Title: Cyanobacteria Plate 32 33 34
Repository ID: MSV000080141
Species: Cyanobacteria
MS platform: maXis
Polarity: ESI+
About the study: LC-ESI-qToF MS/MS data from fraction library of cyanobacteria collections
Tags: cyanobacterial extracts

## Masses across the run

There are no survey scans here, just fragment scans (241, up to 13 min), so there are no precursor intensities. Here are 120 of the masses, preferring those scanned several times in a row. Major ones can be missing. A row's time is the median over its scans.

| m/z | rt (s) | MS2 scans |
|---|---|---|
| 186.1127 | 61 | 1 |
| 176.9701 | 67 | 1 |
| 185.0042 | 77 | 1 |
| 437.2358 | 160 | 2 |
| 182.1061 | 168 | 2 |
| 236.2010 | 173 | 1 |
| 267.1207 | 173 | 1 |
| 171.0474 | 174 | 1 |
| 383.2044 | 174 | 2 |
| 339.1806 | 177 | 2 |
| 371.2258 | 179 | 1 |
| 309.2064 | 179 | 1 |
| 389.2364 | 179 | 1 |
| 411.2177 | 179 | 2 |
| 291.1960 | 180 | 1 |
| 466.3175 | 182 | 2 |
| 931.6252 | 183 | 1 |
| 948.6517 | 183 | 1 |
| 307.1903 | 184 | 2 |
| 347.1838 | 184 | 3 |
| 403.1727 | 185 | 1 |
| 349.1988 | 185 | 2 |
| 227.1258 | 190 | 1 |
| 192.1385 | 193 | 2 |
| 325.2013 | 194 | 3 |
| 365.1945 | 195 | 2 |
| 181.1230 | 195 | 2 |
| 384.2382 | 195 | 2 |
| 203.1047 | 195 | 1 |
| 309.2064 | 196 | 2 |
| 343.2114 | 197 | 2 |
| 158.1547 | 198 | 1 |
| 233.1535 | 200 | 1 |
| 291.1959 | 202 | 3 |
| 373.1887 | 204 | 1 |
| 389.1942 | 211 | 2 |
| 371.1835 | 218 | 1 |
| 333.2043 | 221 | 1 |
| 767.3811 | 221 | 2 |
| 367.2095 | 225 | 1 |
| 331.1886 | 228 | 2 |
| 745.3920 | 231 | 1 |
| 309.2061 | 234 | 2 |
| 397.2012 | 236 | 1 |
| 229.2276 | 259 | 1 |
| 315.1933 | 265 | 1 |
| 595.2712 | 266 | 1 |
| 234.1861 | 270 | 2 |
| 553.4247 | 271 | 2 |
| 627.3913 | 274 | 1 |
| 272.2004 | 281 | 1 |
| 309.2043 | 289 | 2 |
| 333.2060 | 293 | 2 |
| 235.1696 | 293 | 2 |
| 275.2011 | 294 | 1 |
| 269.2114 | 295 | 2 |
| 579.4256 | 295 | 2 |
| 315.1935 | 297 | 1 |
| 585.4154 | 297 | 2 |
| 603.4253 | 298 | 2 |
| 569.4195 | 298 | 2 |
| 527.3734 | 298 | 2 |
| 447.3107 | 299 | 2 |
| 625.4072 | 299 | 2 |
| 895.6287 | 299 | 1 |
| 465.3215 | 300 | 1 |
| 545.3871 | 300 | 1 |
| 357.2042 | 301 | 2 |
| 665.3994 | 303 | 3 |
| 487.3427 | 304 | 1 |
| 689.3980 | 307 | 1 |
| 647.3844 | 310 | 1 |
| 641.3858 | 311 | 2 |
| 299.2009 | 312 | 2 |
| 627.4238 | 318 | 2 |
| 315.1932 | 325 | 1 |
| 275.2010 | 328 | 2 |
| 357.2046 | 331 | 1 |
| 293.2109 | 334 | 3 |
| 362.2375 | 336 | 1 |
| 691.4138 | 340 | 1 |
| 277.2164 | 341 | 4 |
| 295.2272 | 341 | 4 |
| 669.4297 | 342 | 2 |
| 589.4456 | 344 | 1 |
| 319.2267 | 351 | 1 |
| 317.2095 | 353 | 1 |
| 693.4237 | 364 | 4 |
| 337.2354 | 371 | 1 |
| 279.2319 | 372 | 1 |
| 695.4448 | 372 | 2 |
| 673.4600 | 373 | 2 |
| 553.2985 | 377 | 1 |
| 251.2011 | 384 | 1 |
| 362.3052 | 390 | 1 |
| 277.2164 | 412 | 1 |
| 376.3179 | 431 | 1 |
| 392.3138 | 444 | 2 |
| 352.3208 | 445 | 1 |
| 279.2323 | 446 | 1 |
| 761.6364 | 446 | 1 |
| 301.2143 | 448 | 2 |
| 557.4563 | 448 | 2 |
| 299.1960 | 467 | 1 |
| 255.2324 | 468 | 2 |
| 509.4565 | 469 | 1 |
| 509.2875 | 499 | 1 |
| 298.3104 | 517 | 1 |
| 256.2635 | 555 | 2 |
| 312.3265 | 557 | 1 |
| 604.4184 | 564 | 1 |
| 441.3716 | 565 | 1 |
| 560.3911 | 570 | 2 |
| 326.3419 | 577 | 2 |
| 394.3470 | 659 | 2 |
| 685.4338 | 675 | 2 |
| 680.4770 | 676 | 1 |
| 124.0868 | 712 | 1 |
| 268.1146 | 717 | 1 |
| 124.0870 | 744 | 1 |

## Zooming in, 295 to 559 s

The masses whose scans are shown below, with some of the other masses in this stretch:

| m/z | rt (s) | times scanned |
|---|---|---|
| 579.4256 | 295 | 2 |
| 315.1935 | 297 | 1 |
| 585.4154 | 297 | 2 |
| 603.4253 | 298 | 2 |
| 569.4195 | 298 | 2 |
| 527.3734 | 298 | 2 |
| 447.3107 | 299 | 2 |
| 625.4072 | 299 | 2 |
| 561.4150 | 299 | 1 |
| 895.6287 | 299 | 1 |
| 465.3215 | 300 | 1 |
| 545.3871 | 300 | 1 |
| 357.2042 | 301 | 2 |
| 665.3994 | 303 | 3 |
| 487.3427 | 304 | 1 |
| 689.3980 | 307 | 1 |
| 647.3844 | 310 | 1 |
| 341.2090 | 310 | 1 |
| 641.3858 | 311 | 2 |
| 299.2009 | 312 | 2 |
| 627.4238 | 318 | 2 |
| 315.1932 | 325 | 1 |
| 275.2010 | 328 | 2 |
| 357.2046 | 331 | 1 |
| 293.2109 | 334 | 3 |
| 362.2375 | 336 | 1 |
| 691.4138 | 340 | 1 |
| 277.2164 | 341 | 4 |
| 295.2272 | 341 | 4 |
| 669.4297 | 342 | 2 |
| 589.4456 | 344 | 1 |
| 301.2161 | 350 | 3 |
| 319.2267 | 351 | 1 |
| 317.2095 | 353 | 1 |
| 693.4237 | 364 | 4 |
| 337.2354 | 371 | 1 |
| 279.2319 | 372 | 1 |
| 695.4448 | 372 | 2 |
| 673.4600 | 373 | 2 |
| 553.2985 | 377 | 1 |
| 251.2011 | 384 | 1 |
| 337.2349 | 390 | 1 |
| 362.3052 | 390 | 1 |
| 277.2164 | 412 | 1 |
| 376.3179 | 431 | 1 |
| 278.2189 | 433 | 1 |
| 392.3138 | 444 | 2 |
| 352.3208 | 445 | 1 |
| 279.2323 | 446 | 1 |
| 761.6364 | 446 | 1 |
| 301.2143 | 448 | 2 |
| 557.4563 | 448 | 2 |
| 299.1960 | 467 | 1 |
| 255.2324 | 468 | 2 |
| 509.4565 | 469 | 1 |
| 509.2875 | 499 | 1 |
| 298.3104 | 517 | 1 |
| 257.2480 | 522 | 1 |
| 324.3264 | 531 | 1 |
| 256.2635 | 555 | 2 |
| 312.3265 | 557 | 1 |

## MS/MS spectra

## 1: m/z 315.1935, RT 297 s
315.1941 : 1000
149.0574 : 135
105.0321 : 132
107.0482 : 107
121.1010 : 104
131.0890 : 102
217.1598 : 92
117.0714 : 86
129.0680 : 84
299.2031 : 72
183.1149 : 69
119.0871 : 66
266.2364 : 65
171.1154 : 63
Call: Tentative composition C18H28NaO3+. This scan alone may not settle the call.
Fragment ions:
- 105.0321 = C5H6NaO+
- 107.0482 = C7H7O+
- 121.1010 = C9H13+
- 149.0574 = C7H10NaO2+
- 217.1598 = C15H21O+
- 315.1941 = C18H28NaO3+ (precursor)

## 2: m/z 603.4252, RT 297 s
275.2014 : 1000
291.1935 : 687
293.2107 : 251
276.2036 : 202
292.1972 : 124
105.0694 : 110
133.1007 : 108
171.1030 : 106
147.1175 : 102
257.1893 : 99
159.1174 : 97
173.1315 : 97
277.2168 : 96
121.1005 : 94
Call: Tentative composition C36H59O7+. Another ion of the same compound would help confirm this.
Fragment ions:
- 105.0694 = C8H9+
- 121.1005 = C9H13+
- 133.1007 = C10H13+
- 147.1175 = C11H15+
- 159.1174 = C12H15+
- 173.1315 = C13H17+
- 257.1893 = C18H25O+
- 275.2014 = C18H27O2+
- 277.2168 = C18H29O2+
- 291.1935 = C18H27O3+
- 293.2107 = C18H29O3+

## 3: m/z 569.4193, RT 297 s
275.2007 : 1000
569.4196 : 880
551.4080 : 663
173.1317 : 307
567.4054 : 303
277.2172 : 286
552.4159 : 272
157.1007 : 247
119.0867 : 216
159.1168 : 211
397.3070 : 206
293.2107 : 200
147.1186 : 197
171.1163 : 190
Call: C36H57O5+; most likely C36H56O5 as [M+H]+. No structure assigned.
Fragment ions:
- 157.1007 = C12H13+
- 159.1168 = C12H15+
- 171.1163 = C13H15+
- 173.1317 = C13H17+
- 275.2007 = C18H27O2+
- 277.2172 = C18H29O2+
- 293.2107 = C18H29O3+
- 551.4080 = C36H55O4+
- 552.4159 = C36H56O4+•
- 569.4196 = C36H57O5+ (precursor)

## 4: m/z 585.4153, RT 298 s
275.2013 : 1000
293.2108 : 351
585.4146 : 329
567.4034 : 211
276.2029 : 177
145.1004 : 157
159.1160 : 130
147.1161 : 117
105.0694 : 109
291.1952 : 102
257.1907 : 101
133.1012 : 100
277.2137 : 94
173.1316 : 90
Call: The ion is C36H57O6+.
Fragment ions:
- 105.0694 = C8H9+
- 133.1012 = C10H13+
- 145.1004 = C11H13+
- 147.1161 = C11H15+
- 159.1160 = C12H15+
- 173.1316 = C13H17+
- 257.1907 = C18H25O+
- 275.2013 = C18H27O2+
- 291.1952 = C18H27O3+
- 293.2108 = C18H29O3+
- 567.4034 = C36H55O5+
- 585.4146 = C36H57O6+ (precursor)

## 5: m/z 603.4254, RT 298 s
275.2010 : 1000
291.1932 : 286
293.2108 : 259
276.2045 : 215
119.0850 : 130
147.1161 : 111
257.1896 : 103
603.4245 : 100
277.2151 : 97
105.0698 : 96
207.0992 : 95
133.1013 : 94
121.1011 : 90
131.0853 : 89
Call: Tentative composition C36H59O7+. Another ion of the same compound would help confirm this.
Fragment ions:
- 105.0698 = C8H9+
- 119.0850 = C9H11+
- 121.1011 = C9H13+
- 131.0853 = C10H11+
- 133.1013 = C10H13+
- 147.1161 = C11H15+
- 257.1896 = C18H25O+
- 275.2010 = C18H27O2+
- 277.2151 = C18H29O2+
- 293.2108 = C18H29O3+
- 603.4245 = C36H59O7+ (precursor)

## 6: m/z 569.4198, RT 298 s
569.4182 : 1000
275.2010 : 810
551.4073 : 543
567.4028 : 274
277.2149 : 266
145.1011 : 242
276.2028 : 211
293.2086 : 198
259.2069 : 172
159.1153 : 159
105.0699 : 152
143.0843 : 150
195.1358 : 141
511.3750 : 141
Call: C36H57O5+; most likely C36H56O5 as [M+H]+. No structure assigned.
Fragment ions:
- 105.0699 = C8H9+
- 145.1011 = C11H13+
- 259.2069 = C18H27O+
- 275.2010 = C18H27O2+
- 277.2149 = C18H29O2+
- 511.3750 = C33H51O4+
- 551.4073 = C36H55O4+
- 569.4182 = C36H57O5+ (precursor)

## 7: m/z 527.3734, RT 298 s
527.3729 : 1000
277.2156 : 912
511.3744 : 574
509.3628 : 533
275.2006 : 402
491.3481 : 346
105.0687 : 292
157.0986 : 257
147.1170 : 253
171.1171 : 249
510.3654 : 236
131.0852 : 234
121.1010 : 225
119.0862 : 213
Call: The ion is C33H51O5+.
Fragment ions:
- 119.0862 = C9H11+
- 121.1010 = C9H13+
- 131.0852 = C10H11+
- 147.1170 = C11H15+
- 171.1171 = C13H15+
- 275.2006 = C18H27O2+
- 277.2156 = C18H29O2+
- 509.3628 = C33H49O4+
- 527.3729 = C33H51O5+ (precursor)

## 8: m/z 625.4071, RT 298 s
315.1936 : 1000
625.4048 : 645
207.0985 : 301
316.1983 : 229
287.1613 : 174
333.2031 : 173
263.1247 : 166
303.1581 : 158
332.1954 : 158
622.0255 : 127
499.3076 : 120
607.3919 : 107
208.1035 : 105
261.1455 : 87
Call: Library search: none. Formula candidates: C33H57N2O9+ 0.09.

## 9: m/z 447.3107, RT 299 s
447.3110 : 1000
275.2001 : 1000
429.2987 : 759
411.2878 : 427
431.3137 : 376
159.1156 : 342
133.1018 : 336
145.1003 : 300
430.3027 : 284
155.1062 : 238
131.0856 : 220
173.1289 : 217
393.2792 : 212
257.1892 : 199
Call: Tentative composition C27H43O5+.
Fragment ions:
- 131.0856 = C10H11+
- 133.1018 = C10H13+
- 145.1003 = C11H13+
- 155.1062 = C9H15O2+
- 257.1892 = C18H25O+
- 275.2001 = C18H27O2+
- 393.2792 = C27H37O2+
- 411.2878 = C27H39O3+
- 429.2987 = C27H41O4+
- 447.3110 = C27H43O5+ (precursor)

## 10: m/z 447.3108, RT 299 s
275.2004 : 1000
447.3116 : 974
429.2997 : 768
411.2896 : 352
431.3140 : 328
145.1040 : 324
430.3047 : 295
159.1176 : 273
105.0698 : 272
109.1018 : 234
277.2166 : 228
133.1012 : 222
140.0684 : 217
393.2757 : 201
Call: Tentative composition C27H43O5+.
Fragment ions:
- 105.0698 = C8H9+
- 109.1018 = C8H13+
- 133.1012 = C10H13+
- 159.1176 = C12H15+
- 275.2004 = C18H27O2+
- 277.2166 = C18H29O2+
- 411.2896 = C27H39O3+
- 429.2997 = C27H41O4+
- 447.3116 = C27H43O5+ (precursor)

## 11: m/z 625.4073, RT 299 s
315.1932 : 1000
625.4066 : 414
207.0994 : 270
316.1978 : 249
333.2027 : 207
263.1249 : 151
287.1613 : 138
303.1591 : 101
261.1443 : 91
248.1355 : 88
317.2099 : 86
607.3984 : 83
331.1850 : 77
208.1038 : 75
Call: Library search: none. Formula candidates: C33H57N2O9+ 0.66. The first would be C33H56N2O9 as [M+H]+. Under C33H57N2O9+: peaks explained: 607.3984 C33H55N2O8+, 333.2027 C15H29N2O6+, 331.1850 C15H27N2O6+, 317.2099 C20H29O3+, 303.1591 C18H23O4+, 287.1613 C13H23N2O5+, 263.1249 C10H19N2O6+, 261.1443 C11H21N2O5+.

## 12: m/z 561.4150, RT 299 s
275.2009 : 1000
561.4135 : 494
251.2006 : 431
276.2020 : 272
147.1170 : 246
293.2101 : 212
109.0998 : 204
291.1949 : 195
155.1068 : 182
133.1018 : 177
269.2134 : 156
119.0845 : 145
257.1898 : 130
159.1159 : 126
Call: Tentative composition C34H57O6+.
Fragment ions:
- 119.0845 = C9H11+
- 133.1018 = C10H13+
- 147.1170 = C11H15+
- 155.1068 = C9H15O2+
- 159.1159 = C12H15+
- 251.2006 = C16H27O2+
- 257.1898 = C18H25O+
- 275.2009 = C18H27O2+
- 291.1949 = C18H27O3+
- 293.2101 = C18H29O3+
- 561.4135 = C34H57O6+ (precursor)

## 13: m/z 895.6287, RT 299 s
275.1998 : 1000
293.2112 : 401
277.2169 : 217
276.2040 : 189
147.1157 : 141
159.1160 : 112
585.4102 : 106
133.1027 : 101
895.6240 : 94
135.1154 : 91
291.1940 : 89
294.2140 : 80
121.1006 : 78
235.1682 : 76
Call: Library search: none. No confident formula. Low-mass fragments fit 121.1006 C9H13+.

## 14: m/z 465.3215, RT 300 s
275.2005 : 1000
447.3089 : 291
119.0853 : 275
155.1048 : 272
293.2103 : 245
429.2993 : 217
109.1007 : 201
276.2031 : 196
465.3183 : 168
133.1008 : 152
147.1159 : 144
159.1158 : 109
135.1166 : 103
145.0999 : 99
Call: Tentative composition C27H45O6+.
Chance of each structure:
- CC(C)(O)C1CCC(C)(C2CCC(C)(C3CCC(C4(C)CCC(C5(C)CCC(O)O5)O4)O3)O2)O1 as [M+H-H2O]+ 5%
- CCC(O)C(C)C1OC1CC(C)C=CC=C(C)C1OC(=O)CC(O)CCCC(O)C=CC1C as [M+H]+ 5%
- other 90%
Fragment ions:
- 109.1007 = C8H13+
- 119.0853 = C9H11+
- 133.1008 = C10H13+
- 135.1166 = C10H15+
- 147.1159 = C11H15+
- 159.1158 = C12H15+
- 275.2005 = C18H27O2+
- 293.2103 = C18H29O3+
- 429.2993 = C27H41O4+
- 447.3089 = C27H43O5+
- 465.3183 = C27H45O6+ (precursor)

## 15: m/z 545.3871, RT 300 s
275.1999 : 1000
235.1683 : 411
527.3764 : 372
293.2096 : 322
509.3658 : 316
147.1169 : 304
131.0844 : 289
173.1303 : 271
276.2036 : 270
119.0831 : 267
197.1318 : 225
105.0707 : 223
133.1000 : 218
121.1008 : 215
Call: Tentative composition C33H53O6+.
Chance of each structure for C33H52O6 [M+H]+:
- C=CC=CC(C)C1OC(=O)C=CC=CC(C)C(O)CC(O)C=CC(C)C(O)C(C)C=C(C)CC(C)C(O)C1C 32%
- C=C(C=CC=C(CO)C1CCC2(C(CCCO)C(=C(C)C=O)C(CCCO)CC2(C)O)C1O)CCC=C(C)C 4%
- other 64%
Fragment ions:
- 105.0707 = C8H9+
- 121.1008 = C9H13+
- 131.0844 = C10H11+
- 147.1169 = C11H15+
- 197.1318 = C15H17+
- 235.1683 = C15H23O2+
- 275.1999 = C18H27O2+
- 293.2096 = C18H29O3+
- 527.3764 = C33H51O5+

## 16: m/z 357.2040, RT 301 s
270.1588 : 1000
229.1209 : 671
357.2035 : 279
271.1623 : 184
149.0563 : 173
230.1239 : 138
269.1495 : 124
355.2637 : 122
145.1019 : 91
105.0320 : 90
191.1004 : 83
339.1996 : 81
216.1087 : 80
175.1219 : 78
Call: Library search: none. No confident formula. Low-mass fragments fit 145.1019 C11H13+.

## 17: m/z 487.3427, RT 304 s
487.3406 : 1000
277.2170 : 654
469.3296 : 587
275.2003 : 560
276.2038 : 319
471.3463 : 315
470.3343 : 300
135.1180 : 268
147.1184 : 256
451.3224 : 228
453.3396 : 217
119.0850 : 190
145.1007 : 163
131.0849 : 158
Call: The ion is C30H47O5+.
Fragment ions:
- 119.0850 = C9H11+
- 131.0849 = C10H11+
- 145.1007 = C11H13+
- 275.2003 = C18H27O2+
- 277.2170 = C18H29O2+
- 451.3224 = C30H43O3+
- 469.3296 = C30H45O4+
- 487.3406 = C30H47O5+ (precursor)

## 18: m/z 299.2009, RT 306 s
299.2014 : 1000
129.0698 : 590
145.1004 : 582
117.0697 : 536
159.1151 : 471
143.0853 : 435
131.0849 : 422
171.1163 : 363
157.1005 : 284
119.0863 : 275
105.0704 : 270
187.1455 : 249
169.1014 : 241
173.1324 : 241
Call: The ion is C20H27O2+.
Fragment ions:
- 105.0704 = C8H9+
- 117.0697 = C9H9+
- 119.0863 = C9H11+
- 129.0698 = C10H9+
- 131.0849 = C10H11+
- 143.0853 = C11H11+
- 145.1004 = C11H13+
- 157.1005 = C12H13+
- 169.1014 = C13H13+
- 171.1163 = C13H15+
- 173.1324 = C13H17+
- 299.2014 = C20H27O2+ (precursor)

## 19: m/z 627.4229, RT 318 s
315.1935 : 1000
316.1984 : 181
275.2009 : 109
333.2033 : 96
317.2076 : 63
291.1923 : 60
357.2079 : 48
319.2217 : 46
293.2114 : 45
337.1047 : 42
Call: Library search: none. No confident formula.

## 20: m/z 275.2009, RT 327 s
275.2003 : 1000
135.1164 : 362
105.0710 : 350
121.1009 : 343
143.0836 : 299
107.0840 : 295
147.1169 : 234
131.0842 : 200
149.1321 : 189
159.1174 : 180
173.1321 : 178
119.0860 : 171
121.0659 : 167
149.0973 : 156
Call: The ion is C18H27O2+.

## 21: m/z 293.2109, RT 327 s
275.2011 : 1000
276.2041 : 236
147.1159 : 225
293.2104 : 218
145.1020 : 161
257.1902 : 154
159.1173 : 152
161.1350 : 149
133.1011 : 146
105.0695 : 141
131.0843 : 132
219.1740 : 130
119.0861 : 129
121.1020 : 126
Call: The ion is C18H29O3+.
Fragment ions:
- 105.0695 = C8H9+
- 119.0861 = C9H11+
- 121.1020 = C9H13+
- 133.1011 = C10H13+
- 145.1020 = C11H13+
- 147.1159 = C11H15+
- 159.1173 = C12H15+
- 219.1740 = C15H23O+
- 257.1902 = C18H25O+
- 275.2011 = C18H27O2+
- 293.2104 = C18H29O3+ (precursor)

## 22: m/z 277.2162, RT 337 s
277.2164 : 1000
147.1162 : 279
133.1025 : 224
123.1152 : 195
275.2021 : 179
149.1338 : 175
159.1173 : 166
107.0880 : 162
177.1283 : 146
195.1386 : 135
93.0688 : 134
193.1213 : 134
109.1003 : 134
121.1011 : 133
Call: The ion is C18H29O2+.

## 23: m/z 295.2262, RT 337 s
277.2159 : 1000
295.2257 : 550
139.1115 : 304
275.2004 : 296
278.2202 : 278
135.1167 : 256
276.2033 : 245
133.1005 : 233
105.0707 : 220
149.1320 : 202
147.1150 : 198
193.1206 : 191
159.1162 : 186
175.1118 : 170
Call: The ion is C18H31O3+.
Fragment ions:
- 105.0707 = C8H9+
- 133.1005 = C10H13+
- 135.1167 = C10H15+
- 139.1115 = C9H15O+
- 149.1320 = C11H17+
- 159.1162 = C12H15+
- 277.2159 = C18H29O2+
- 295.2257 = C18H31O3+ (precursor)

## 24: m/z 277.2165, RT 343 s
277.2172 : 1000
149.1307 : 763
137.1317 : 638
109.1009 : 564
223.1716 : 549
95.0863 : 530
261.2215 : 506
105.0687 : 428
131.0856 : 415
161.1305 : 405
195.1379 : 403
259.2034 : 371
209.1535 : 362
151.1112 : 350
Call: The ion is C18H29O2+.

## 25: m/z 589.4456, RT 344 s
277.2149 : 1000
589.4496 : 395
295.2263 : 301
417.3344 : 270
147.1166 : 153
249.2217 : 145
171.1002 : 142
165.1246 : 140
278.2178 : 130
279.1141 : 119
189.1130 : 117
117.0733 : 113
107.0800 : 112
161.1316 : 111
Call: Tentative composition C36H61O6+.
Fragment ions:
- 147.1166 = C11H15+
- 161.1316 = C12H17+
- 189.1130 = C9H17O4+
- 249.2217 = C17H29O+
- 277.2149 = C18H29O2+
- 295.2263 = C18H31O3+
- 417.3344 = C27H45O3+
- 589.4496 = C36H61O6+ (precursor)

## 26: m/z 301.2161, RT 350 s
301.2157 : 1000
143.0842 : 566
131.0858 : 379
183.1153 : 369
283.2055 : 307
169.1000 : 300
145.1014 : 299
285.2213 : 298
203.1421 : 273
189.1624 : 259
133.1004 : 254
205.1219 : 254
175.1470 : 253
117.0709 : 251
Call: The ion is C20H29O2+.
Fragment ions:
- 131.0858 = C10H11+
- 133.1004 = C10H13+
- 145.1014 = C11H13+
- 169.1000 = C13H13+
- 175.1470 = C13H19+
- 189.1624 = C14H21+
- 203.1421 = C14H19O+
- 205.1219 = C13H17O2+
- 283.2055 = C20H27O+
- 301.2157 = C20H29O2+ (precursor)

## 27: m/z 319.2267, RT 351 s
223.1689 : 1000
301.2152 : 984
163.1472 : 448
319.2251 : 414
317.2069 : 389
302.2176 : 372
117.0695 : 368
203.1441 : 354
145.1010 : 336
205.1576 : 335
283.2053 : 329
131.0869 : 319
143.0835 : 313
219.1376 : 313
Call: The ion is C20H31O3+.
Fragment ions:
- 117.0695 = C9H9+
- 145.1010 = C11H13+
- 163.1472 = C12H19+
- 203.1441 = C14H19O+
- 205.1576 = C14H21O+
- 219.1376 = C14H19O2+
- 223.1689 = C14H23O2+
- 283.2053 = C20H27O+
- 301.2152 = C20H29O2+
- 319.2251 = C20H31O3+ (precursor)

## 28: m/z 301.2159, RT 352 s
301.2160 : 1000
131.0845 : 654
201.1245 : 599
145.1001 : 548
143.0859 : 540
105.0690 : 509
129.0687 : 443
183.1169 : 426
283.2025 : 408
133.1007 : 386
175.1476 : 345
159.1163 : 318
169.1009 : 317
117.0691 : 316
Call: The ion is C20H29O2+.
Fragment ions:
- 105.0690 = C8H9+
- 117.0691 = C9H9+
- 129.0687 = C10H9+
- 131.0845 = C10H11+
- 133.1007 = C10H13+
- 143.0859 = C11H11+
- 145.1001 = C11H13+
- 159.1163 = C12H15+
- 169.1009 = C13H13+
- 175.1476 = C13H19+
- 183.1169 = C14H15+
- 301.2160 = C20H29O2+ (precursor)

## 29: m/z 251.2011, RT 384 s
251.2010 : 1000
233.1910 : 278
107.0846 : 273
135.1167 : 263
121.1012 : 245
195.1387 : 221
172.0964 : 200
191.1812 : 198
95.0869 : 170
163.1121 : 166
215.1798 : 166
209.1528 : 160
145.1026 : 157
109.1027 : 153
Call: C16H27O2+; most likely C16H26O2 as [M+H]+. No structure assigned.
Fragment ions:
- 107.0846 = C8H11+
- 121.1012 = C9H13+
- 135.1167 = C10H15+
- 163.1121 = C11H15O+
- 195.1387 = C12H19O2+
- 209.1528 = C13H21O2+
- 215.1798 = C16H23+
- 233.1910 = C16H25O+
- 251.2010 = C16H27O2+ (precursor)

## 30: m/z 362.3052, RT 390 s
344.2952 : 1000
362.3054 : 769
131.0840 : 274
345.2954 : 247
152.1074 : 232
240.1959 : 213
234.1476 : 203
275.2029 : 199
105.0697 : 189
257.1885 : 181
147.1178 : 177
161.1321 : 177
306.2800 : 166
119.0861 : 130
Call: Tentative composition C23H40NO2+.
Fragment ions:
- 105.0697 = C8H9+
- 119.0861 = C9H11+
- 147.1178 = C11H15+
- 152.1074 = C9H14NO+
- 161.1321 = C12H17+
- 234.1476 = C14H20NO2+
- 240.1959 = C14H26NO2+
- 306.2800 = C20H36NO+
- 344.2952 = C23H38NO+
- 362.3054 = C23H40NO2+ (precursor)

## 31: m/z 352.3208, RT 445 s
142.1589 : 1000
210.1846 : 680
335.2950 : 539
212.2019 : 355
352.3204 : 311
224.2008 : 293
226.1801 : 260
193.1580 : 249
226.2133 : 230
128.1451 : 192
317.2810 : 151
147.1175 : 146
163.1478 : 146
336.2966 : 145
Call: C22H42NO2+; most likely C22H41NO2 as [M+H]+. No structure assigned.
Fragment ions:
- 142.1589 = C9H20N+
- 147.1175 = C11H15+
- 163.1478 = C12H19+
- 193.1580 = C13H21O+
- 210.1846 = C13H24NO+
- 212.2019 = C13H26NO+
- 224.2008 = C14H26NO+
- 226.1801 = C13H24NO2+
- 335.2950 = C22H39O2+
- 352.3204 = C22H42NO2+ (precursor)

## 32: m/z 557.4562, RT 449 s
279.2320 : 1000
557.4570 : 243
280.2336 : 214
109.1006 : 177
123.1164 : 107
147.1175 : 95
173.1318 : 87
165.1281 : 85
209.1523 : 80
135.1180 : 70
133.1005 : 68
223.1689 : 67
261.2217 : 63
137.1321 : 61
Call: The ion is C36H61O4+. Class: Fatty Acyls.
Fragment ions:
- 109.1006 = C8H13+
- 123.1164 = C9H15+
- 133.1005 = C10H13+
- 137.1321 = C10H17+
- 147.1175 = C11H15+
- 165.1281 = C11H17O+
- 173.1318 = C13H17+
- 209.1523 = C13H21O2+
- 223.1689 = C14H23O2+
- 261.2217 = C18H29O+
- 279.2320 = C18H31O2+
- 557.4570 = C36H61O4+ (precursor)

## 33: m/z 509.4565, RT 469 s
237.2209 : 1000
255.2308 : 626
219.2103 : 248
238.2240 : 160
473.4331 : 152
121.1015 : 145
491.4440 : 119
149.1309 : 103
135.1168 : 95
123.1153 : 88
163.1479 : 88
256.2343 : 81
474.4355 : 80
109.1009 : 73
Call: The ion is C32H61O4+.
Fragment ions:
- 109.1009 = C8H13+
- 121.1015 = C9H13+
- 135.1168 = C10H15+
- 163.1479 = C12H19+
- 219.2103 = C16H27+
- 237.2209 = C16H29O+
- 255.2308 = C16H31O2+
- 473.4331 = C32H57O2+
- 491.4440 = C32H59O3+

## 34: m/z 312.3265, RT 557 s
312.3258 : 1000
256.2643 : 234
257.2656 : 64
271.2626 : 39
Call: C20H42NO+; most likely C20H41NO as [M+H]+. No structure assigned.
Chance of each structure for C20H41NO [M+H]+:
- N-tert-butylhexadecanamide, CCCCCCCCCCCCCCCC(=O)NC(C)(C)C 26%
- Palmitamide, N-isobutyl-, CCCCCCCCCCCCCCCC(=O)NCC(C)C 7%
- N-butylhexadecanamide, CCCCCCCCCCCCCCCC(=O)NCCCC 6%
- other 61%
Fragment ions:
- 256.2643 = C16H34NO+
- 312.3258 = C20H42NO+ (precursor)

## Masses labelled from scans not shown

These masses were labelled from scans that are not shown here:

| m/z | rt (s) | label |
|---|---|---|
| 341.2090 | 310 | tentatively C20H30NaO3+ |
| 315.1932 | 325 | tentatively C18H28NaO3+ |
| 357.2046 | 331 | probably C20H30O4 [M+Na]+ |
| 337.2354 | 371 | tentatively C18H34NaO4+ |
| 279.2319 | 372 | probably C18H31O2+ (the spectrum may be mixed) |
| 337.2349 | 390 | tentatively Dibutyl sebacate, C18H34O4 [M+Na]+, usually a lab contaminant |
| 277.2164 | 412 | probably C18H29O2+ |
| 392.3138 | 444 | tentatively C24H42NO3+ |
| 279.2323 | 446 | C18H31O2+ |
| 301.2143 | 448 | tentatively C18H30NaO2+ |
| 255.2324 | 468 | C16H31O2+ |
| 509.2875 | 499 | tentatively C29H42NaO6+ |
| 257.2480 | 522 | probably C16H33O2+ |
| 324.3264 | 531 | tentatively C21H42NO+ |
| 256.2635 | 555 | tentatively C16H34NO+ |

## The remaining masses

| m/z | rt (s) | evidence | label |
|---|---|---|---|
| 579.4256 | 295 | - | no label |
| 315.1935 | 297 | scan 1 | tentatively C18H28NaO3+ |
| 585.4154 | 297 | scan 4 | C36H57O6+ |
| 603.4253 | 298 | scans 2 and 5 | tentatively C36H59O7+ |
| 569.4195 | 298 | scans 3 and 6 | probably C36H56O5 [M+H]+ |
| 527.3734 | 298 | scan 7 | C33H51O5+ |
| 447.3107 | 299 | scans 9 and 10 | tentatively C27H43O5+ |
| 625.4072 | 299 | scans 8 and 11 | no label |
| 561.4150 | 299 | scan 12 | tentatively C34H57O6+ |
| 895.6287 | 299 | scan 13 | no label |
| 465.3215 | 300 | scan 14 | tentatively C27H45O6+ |
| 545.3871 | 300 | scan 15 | tentatively C33H53O6+ |
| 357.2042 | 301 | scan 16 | no label |
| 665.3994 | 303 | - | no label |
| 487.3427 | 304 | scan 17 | C30H47O5+ |
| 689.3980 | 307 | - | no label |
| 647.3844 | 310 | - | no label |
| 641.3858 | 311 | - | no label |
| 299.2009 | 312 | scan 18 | C20H27O2+ |
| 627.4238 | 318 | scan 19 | no label |
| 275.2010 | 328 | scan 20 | probably C18H27O2+ |
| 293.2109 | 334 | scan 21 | C18H29O3+ |
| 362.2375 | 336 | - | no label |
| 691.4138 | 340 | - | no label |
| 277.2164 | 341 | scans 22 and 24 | probably C18H29O2+ |
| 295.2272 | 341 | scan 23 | C18H31O3+ |
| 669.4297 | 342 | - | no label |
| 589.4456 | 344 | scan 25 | tentatively C36H61O6+ |
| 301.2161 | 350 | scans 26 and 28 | C20H29O2+ |
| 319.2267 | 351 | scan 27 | C20H31O3+ |
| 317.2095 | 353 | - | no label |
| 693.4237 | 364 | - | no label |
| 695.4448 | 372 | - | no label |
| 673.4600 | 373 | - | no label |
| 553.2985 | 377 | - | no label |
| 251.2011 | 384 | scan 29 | probably C16H26O2 [M+H]+ |
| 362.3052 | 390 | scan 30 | tentatively C23H40NO2+ |
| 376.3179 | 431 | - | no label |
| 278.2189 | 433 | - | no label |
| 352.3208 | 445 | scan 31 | probably C22H41NO2 [M+H]+ |
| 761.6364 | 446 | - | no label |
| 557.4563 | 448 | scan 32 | C36H61O4+ |
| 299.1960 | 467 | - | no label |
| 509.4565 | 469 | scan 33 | C32H61O4+ |
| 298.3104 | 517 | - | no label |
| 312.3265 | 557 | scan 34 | probably C20H41NO [M+H]+ |